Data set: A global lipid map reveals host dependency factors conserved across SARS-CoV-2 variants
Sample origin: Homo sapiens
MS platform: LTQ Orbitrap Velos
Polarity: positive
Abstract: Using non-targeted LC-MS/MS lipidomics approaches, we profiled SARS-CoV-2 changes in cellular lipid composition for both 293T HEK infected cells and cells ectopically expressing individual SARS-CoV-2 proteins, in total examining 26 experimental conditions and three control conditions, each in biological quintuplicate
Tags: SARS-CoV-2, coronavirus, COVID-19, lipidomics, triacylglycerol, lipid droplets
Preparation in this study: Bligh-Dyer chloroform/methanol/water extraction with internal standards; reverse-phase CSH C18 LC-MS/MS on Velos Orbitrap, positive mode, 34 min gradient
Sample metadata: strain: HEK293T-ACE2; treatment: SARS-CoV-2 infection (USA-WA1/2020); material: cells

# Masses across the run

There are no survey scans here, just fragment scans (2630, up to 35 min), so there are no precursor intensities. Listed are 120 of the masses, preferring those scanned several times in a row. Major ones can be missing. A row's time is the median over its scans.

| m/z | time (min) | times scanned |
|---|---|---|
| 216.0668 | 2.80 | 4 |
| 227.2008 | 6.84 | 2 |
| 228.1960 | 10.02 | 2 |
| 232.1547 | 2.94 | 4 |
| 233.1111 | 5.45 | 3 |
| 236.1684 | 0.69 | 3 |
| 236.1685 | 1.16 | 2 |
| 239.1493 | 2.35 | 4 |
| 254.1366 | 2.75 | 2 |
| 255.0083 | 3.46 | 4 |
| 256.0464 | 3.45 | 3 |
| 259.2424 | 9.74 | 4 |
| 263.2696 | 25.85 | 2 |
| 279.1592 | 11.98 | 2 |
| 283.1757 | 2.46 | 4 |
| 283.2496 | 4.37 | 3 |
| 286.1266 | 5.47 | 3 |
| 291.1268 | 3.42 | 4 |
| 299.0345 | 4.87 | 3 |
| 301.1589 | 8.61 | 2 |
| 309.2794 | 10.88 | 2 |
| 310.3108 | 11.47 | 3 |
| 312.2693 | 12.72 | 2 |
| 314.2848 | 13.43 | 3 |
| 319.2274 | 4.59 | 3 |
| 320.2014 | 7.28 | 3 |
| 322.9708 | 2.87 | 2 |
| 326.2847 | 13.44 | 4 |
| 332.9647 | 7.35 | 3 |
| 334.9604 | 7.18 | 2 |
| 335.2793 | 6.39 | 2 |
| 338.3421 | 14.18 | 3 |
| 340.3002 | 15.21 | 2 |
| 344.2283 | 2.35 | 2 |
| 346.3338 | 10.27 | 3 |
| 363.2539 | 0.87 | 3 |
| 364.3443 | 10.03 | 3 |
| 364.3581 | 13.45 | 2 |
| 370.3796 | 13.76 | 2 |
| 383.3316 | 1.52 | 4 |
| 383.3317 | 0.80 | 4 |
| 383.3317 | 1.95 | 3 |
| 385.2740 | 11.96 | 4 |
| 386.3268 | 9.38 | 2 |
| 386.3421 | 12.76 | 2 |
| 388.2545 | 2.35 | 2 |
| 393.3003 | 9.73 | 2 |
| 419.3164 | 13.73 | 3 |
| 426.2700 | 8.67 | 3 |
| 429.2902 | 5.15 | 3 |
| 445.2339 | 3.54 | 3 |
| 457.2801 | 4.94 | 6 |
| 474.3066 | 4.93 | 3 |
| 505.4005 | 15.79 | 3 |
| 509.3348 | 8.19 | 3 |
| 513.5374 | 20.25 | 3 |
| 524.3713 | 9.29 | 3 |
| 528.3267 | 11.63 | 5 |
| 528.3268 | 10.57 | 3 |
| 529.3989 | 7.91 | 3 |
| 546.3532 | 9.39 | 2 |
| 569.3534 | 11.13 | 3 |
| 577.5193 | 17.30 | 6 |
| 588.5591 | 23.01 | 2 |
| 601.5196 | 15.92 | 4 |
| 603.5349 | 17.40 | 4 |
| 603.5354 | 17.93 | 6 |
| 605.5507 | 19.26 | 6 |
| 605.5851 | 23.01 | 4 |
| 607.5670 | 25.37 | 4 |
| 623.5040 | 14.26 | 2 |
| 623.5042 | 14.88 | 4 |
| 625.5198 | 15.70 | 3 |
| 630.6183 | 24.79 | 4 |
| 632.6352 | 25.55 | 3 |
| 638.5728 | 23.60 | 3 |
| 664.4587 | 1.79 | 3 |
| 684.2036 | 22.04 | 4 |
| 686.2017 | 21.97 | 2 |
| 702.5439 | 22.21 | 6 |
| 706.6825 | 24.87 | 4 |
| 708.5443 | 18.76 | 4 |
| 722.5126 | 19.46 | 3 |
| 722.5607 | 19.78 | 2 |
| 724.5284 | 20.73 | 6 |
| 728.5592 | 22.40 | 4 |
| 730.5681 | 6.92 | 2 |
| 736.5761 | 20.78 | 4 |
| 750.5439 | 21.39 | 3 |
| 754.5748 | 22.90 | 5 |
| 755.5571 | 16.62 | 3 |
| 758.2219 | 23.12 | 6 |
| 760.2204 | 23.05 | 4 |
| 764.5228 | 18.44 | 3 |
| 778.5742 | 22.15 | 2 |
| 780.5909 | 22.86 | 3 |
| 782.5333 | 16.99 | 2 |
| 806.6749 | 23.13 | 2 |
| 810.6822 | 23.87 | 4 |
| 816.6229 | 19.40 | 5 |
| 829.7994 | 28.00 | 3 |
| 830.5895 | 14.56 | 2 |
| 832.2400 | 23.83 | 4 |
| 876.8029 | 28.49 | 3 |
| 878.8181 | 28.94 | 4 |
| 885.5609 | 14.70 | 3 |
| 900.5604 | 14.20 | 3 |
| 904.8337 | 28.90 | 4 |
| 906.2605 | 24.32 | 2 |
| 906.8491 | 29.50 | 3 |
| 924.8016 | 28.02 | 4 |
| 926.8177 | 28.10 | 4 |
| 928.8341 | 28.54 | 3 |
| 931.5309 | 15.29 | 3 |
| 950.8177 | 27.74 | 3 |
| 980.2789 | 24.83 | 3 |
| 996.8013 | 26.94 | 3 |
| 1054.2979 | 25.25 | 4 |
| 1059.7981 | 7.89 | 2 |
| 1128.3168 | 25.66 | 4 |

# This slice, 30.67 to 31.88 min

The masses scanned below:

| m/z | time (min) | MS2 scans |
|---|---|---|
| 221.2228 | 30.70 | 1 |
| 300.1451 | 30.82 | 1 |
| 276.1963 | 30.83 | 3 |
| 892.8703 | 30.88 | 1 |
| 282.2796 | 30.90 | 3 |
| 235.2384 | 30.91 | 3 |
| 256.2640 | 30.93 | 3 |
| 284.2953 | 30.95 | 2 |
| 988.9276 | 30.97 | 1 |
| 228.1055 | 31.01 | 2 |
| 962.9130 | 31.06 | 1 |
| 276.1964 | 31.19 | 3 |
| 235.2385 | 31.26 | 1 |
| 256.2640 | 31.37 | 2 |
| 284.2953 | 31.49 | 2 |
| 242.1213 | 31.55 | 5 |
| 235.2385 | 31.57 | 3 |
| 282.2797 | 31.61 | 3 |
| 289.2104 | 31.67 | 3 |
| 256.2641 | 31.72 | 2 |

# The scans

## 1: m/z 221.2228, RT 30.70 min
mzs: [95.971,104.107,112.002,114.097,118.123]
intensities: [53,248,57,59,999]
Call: Low-mass fragments fit 118.123 C6H16NO+, 104.107 C5H14NO+.

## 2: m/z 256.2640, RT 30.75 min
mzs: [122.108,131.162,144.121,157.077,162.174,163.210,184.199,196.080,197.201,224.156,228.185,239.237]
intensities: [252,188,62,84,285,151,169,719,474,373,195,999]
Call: Ion formula C16H34NO+; adduct and structure open. Some main peaks are unassigned, so the spectrum may be mixed.

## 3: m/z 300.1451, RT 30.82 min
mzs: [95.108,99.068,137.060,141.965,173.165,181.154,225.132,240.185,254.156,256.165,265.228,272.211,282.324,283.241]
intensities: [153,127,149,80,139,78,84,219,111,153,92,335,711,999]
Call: Low-mass fragments fit 137.060 C8H9O2+.

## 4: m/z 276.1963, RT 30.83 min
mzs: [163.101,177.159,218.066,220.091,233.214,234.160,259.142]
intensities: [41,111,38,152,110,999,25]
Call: Ion formula probably C17H26NO2+.

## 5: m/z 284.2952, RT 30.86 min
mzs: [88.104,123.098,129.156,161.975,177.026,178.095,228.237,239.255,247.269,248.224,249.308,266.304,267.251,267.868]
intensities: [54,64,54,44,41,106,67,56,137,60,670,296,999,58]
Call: Ion formula probably C18H38NO+. Some main peaks are unassigned, so the spectrum may be mixed.

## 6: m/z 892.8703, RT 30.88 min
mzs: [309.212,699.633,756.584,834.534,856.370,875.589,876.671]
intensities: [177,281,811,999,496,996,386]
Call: Ion formula probably C57H114NO5+.

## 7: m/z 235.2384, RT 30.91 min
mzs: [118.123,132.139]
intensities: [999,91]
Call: Ion formula probably C12H31N2O2+. Confidence 0.72.
Peak formulas, by exact mass:
  132.139 C7H18NO+ (C5H13NO lost)
  118.123 C6H16NO+ (C6H15NO lost)

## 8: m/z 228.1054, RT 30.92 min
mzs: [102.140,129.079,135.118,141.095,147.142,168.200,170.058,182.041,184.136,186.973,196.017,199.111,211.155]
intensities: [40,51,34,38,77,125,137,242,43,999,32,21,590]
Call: Ion formula probably C11H18NO2S+. A better scan would help confirm this. Some main peaks are unassigned, so the spectrum may be mixed.

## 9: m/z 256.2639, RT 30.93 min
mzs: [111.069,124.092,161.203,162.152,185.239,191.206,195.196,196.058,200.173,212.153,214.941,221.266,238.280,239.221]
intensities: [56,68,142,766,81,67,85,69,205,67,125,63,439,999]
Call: Ion formula C16H34NO+; adduct and structure open. A better scan would help confirm this. Some main peaks are unassigned, so the spectrum may be mixed.

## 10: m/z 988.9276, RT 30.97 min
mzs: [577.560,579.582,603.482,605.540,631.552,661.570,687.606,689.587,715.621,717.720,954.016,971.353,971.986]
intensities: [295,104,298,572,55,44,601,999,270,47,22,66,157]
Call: Ion formula probably C63H122NO6+. Some main peaks are unassigned, so the spectrum may be mixed.

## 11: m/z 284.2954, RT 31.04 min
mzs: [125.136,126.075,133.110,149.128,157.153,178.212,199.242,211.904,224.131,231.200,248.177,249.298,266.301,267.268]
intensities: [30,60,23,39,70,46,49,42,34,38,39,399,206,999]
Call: Ion formula probably C18H38NO+. A better scan would help confirm this. Confidence 0.83.
Peak formulas, by exact mass:
  267.268 C18H35O+ (NH3 lost)
  199.242 C14H31+ (C4H7NO lost)

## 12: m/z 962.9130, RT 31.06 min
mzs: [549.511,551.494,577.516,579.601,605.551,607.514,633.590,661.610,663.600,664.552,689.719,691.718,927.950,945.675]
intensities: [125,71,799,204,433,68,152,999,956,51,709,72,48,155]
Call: Ion formula probably C61H120NO6+.

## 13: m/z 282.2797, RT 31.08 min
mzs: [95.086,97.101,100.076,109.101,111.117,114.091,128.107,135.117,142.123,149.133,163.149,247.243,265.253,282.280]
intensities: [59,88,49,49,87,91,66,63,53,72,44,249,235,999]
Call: A weak lead: FA 18:1 amide, C18H35NO, [M+H]+. Confidence 0.61.
Peak formulas, by exact mass:
  282.280 C18H36NO+ precursor
  265.253 C18H33O+ (NH3 lost)
  247.243 C18H31+ (H2O + NH3 lost)
  149.133 C11H17+
  142.123 C8H16NO+ (C10H20 lost)
  135.117 C10H15+
  128.107 C7H14NO+ (C11H22 lost)
  114.091 C6H12NO+ (C12H24 lost)
  111.117 C8H15+ (C10H21NO lost)
  109.101 C8H13+ (C10H23NO lost)
  100.076 C5H10NO+ (C13H26 lost)
  97.101 C7H13+ (C11H23NO lost)
  95.086 C7H11+ (C11H25NO lost)

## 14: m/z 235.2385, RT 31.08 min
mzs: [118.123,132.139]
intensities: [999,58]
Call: Ion formula probably C12H31N2O2+. Confidence 0.81.
Peak formulas, by exact mass:
  132.139 C7H18NO+ (C5H13NO lost)
  118.123 C6H16NO+ (C6H15NO lost)

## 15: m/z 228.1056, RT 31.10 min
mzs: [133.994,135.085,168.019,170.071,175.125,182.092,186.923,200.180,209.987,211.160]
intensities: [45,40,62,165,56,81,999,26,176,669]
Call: Ion formula probably C11H18NO2S+. A better scan would help confirm this. Some main peaks are unassigned, so the spectrum may be mixed.

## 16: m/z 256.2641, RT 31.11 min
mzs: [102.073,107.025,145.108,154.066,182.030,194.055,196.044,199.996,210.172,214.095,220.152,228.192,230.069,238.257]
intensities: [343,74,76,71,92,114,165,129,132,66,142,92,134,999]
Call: Ion formula probably C16H34NO+. A better scan would help confirm this. Some main peaks are unassigned, so the spectrum may be mixed.

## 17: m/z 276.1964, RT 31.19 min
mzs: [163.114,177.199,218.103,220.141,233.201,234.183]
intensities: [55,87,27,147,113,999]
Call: Ion formula C17H26NO2+; adduct and structure open. A better scan would help confirm this.

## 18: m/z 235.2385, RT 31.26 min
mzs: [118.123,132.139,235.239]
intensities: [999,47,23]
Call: Ion formula probably C12H31N2O2+. Confidence 0.63.
Peak formulas, by exact mass:
  235.239 C12H31N2O2+ precursor
  132.139 C7H18NO+ (C5H13NO lost)
  118.123 C6H16NO+ (C6H15NO lost)

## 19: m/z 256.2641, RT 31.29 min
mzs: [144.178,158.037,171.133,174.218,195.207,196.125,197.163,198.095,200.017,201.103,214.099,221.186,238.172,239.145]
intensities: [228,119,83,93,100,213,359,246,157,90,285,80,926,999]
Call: Ion formula probably C16H34NO+. A better scan would help confirm this. Some main peaks are unassigned, so the spectrum may be mixed.

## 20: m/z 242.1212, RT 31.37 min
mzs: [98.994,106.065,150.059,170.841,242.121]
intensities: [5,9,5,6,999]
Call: Ion formula probably C12H20NO2S+. A better scan would help confirm this. Confidence 0.69.
Peak formulas, by exact mass:
  242.121 C12H20NO2S+ precursor
  150.059 C5H12NO2S+ (C7H8 lost)
  106.065 C7H8N+ (C5H12O2S lost)

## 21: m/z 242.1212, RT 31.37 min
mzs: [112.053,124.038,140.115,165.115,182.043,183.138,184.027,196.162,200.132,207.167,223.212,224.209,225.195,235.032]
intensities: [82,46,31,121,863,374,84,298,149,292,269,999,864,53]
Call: Ion formula probably C12H20NO2S+. A better scan would help confirm this. Some main peaks are unassigned, so the spectrum may be mixed.

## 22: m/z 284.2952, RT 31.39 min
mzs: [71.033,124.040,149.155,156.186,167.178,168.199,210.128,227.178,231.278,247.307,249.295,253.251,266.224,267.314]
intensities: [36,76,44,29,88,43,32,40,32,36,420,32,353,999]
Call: Ion formula probably C18H38NO+. Some main peaks are unassigned, so the spectrum may be mixed.

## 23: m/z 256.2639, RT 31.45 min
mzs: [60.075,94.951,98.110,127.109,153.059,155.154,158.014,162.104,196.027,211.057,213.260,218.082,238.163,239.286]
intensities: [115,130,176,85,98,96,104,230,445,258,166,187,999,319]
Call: Ion formula probably C16H34NO+. A better scan would help confirm this. Some main peaks are unassigned, so the spectrum may be mixed.

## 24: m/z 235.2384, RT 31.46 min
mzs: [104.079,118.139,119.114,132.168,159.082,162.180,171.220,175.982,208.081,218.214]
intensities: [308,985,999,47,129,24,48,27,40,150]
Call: Ion formula probably C12H31N2O2+. A better scan would help confirm this. Some main peaks are unassigned, so the spectrum may be mixed.

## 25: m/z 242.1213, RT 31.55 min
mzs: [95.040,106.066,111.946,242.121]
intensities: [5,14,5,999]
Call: C12H20NO2S+; most likely C12H19NO2S as [M+H]+. No structure assigned. A better scan would help confirm this. Confidence 0.76.
Peak formulas, by exact mass:
  242.121 C12H20NO2S+ precursor
  106.066 C7H8N+ (C5H12O2S lost)

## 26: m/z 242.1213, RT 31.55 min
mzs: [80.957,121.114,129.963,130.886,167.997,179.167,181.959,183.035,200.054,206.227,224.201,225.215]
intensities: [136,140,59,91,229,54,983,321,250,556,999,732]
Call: Ion formula probably C12H20NO2S+. A better scan would help confirm this. Some main peaks are unassigned, so the spectrum may be mixed.

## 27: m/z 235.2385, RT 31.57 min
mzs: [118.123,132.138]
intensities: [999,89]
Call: Ion formula probably C12H31N2O2+. Confidence 0.69.
Peak formulas, by exact mass:
  132.138 C7H18NO+ (C5H13NO lost)
  118.123 C6H16NO+ (C6H15NO lost)

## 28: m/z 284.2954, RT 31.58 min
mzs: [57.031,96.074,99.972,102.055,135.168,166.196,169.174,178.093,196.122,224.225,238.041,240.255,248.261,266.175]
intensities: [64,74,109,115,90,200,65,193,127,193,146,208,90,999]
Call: Ion formula probably C18H38NO+. Some main peaks are unassigned, so the spectrum may be mixed.

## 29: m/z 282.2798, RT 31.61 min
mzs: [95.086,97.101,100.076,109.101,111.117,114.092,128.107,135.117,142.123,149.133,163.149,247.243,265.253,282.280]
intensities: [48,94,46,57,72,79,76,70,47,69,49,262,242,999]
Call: A weak lead: FA 18:1 amide, C18H35NO, [M+H]+. Confidence 0.61.
Peak formulas, by exact mass:
  282.280 C18H36NO+ precursor
  265.253 C18H33O+ (NH3 lost)
  247.243 C18H31+ (H2O + NH3 lost)
  149.133 C11H17+
  142.123 C8H16NO+ (C10H20 lost)
  135.117 C10H15+
  128.107 C7H14NO+ (C11H22 lost)
  114.092 C6H12NO+ (C12H24 lost)
  111.117 C8H15+ (C10H21NO lost)
  109.101 C8H13+ (C10H23NO lost)
  100.076 C5H10NO+ (C13H26 lost)
  97.101 C7H13+ (C11H23NO lost)
  95.086 C7H11+ (C11H25NO lost)

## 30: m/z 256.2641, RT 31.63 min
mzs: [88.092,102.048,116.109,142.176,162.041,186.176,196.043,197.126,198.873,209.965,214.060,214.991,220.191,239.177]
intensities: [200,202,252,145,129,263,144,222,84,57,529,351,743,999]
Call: Ion formula probably C16H34NO+. A better scan would help confirm this. Some main peaks are unassigned, so the spectrum may be mixed.

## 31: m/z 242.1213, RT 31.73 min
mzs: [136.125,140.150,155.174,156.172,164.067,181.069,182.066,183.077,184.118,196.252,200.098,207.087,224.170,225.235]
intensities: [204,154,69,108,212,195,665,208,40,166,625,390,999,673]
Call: Ion formula probably C12H20NO2S+. A better scan would help confirm this. Some main peaks are unassigned, so the spectrum may be mixed.

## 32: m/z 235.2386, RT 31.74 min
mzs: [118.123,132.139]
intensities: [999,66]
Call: Ion formula probably C12H31N2O2+. A better scan would help confirm this. Confidence 0.78.
Peak formulas, by exact mass:
  132.139 C7H18NO+ (C5H13NO lost)
  118.123 C6H16NO+ (C6H15NO lost)

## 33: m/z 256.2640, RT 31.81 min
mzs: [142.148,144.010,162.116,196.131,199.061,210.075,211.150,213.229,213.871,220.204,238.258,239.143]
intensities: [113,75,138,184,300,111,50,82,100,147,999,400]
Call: Ion formula probably C16H34NO+. A better scan would help confirm this. Some main peaks are unassigned, so the spectrum may be mixed.

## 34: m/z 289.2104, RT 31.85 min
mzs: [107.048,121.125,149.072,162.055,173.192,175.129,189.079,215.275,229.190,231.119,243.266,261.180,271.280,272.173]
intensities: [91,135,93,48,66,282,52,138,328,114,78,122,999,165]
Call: Losses from the precursor: C2H4 to 261.180, C2H4O2 to 229.190.

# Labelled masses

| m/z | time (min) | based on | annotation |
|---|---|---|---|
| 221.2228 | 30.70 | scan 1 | unassigned |
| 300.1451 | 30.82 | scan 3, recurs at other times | unassigned (perhaps background, or a peak's tail) |
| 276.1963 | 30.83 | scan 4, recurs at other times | tentatively C17H26NO2+ (perhaps background, or a peak's tail) |
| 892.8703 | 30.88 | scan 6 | tentatively C57H114NO5+ |
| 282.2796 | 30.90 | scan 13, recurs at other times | tentatively FA 18:1 amide, C18H35NO [M+H]+, usually a lab contaminant (perhaps background, or a peak's tail) |
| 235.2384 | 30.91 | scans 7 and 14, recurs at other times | tentatively C12H31N2O2+ (perhaps background, or a peak's tail) |
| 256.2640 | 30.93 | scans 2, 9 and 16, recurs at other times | probably C16H34NO+ (the spectrum may be mixed) (perhaps background, or a peak's tail) |
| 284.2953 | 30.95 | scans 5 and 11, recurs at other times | tentatively C18H38NO+ (the spectrum may be mixed) (perhaps background, or a peak's tail) |
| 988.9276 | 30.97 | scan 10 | tentatively C63H122NO6+ (the spectrum may be mixed) |
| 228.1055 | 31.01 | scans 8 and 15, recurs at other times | tentatively C11H18NO2S+ (the spectrum may be mixed) (perhaps background, or a peak's tail) |
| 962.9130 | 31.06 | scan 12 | tentatively C61H120NO6+ |
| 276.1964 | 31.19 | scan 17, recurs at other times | probably C17H26NO2+ (perhaps background, or a peak's tail) |
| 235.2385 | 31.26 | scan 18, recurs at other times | tentatively C12H31N2O2+ (perhaps background, or a peak's tail) |
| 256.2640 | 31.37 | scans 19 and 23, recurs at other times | tentatively C16H34NO+ (the spectrum may be mixed) (perhaps background, or a peak's tail) |
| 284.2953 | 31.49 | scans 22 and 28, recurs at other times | tentatively C18H38NO+ (the spectrum may be mixed) (perhaps background, or a peak's tail) |
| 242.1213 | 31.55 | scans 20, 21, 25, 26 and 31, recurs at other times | probably C12H19NO2S [M+H]+ (perhaps background, or a peak's tail) |
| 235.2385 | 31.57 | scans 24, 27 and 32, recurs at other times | tentatively C12H31N2O2+ (the spectrum may be mixed) (perhaps background, or a peak's tail) |
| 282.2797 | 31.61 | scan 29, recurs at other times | tentatively FA 18:1 amide, C18H35NO [M+H]+, usually a lab contaminant (perhaps background, or a peak's tail) |
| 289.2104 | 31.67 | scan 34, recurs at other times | unassigned (perhaps background, or a peak's tail) |
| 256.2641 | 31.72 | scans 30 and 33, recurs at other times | tentatively C16H34NO+ (the spectrum may be mixed) (perhaps background, or a peak's tail) |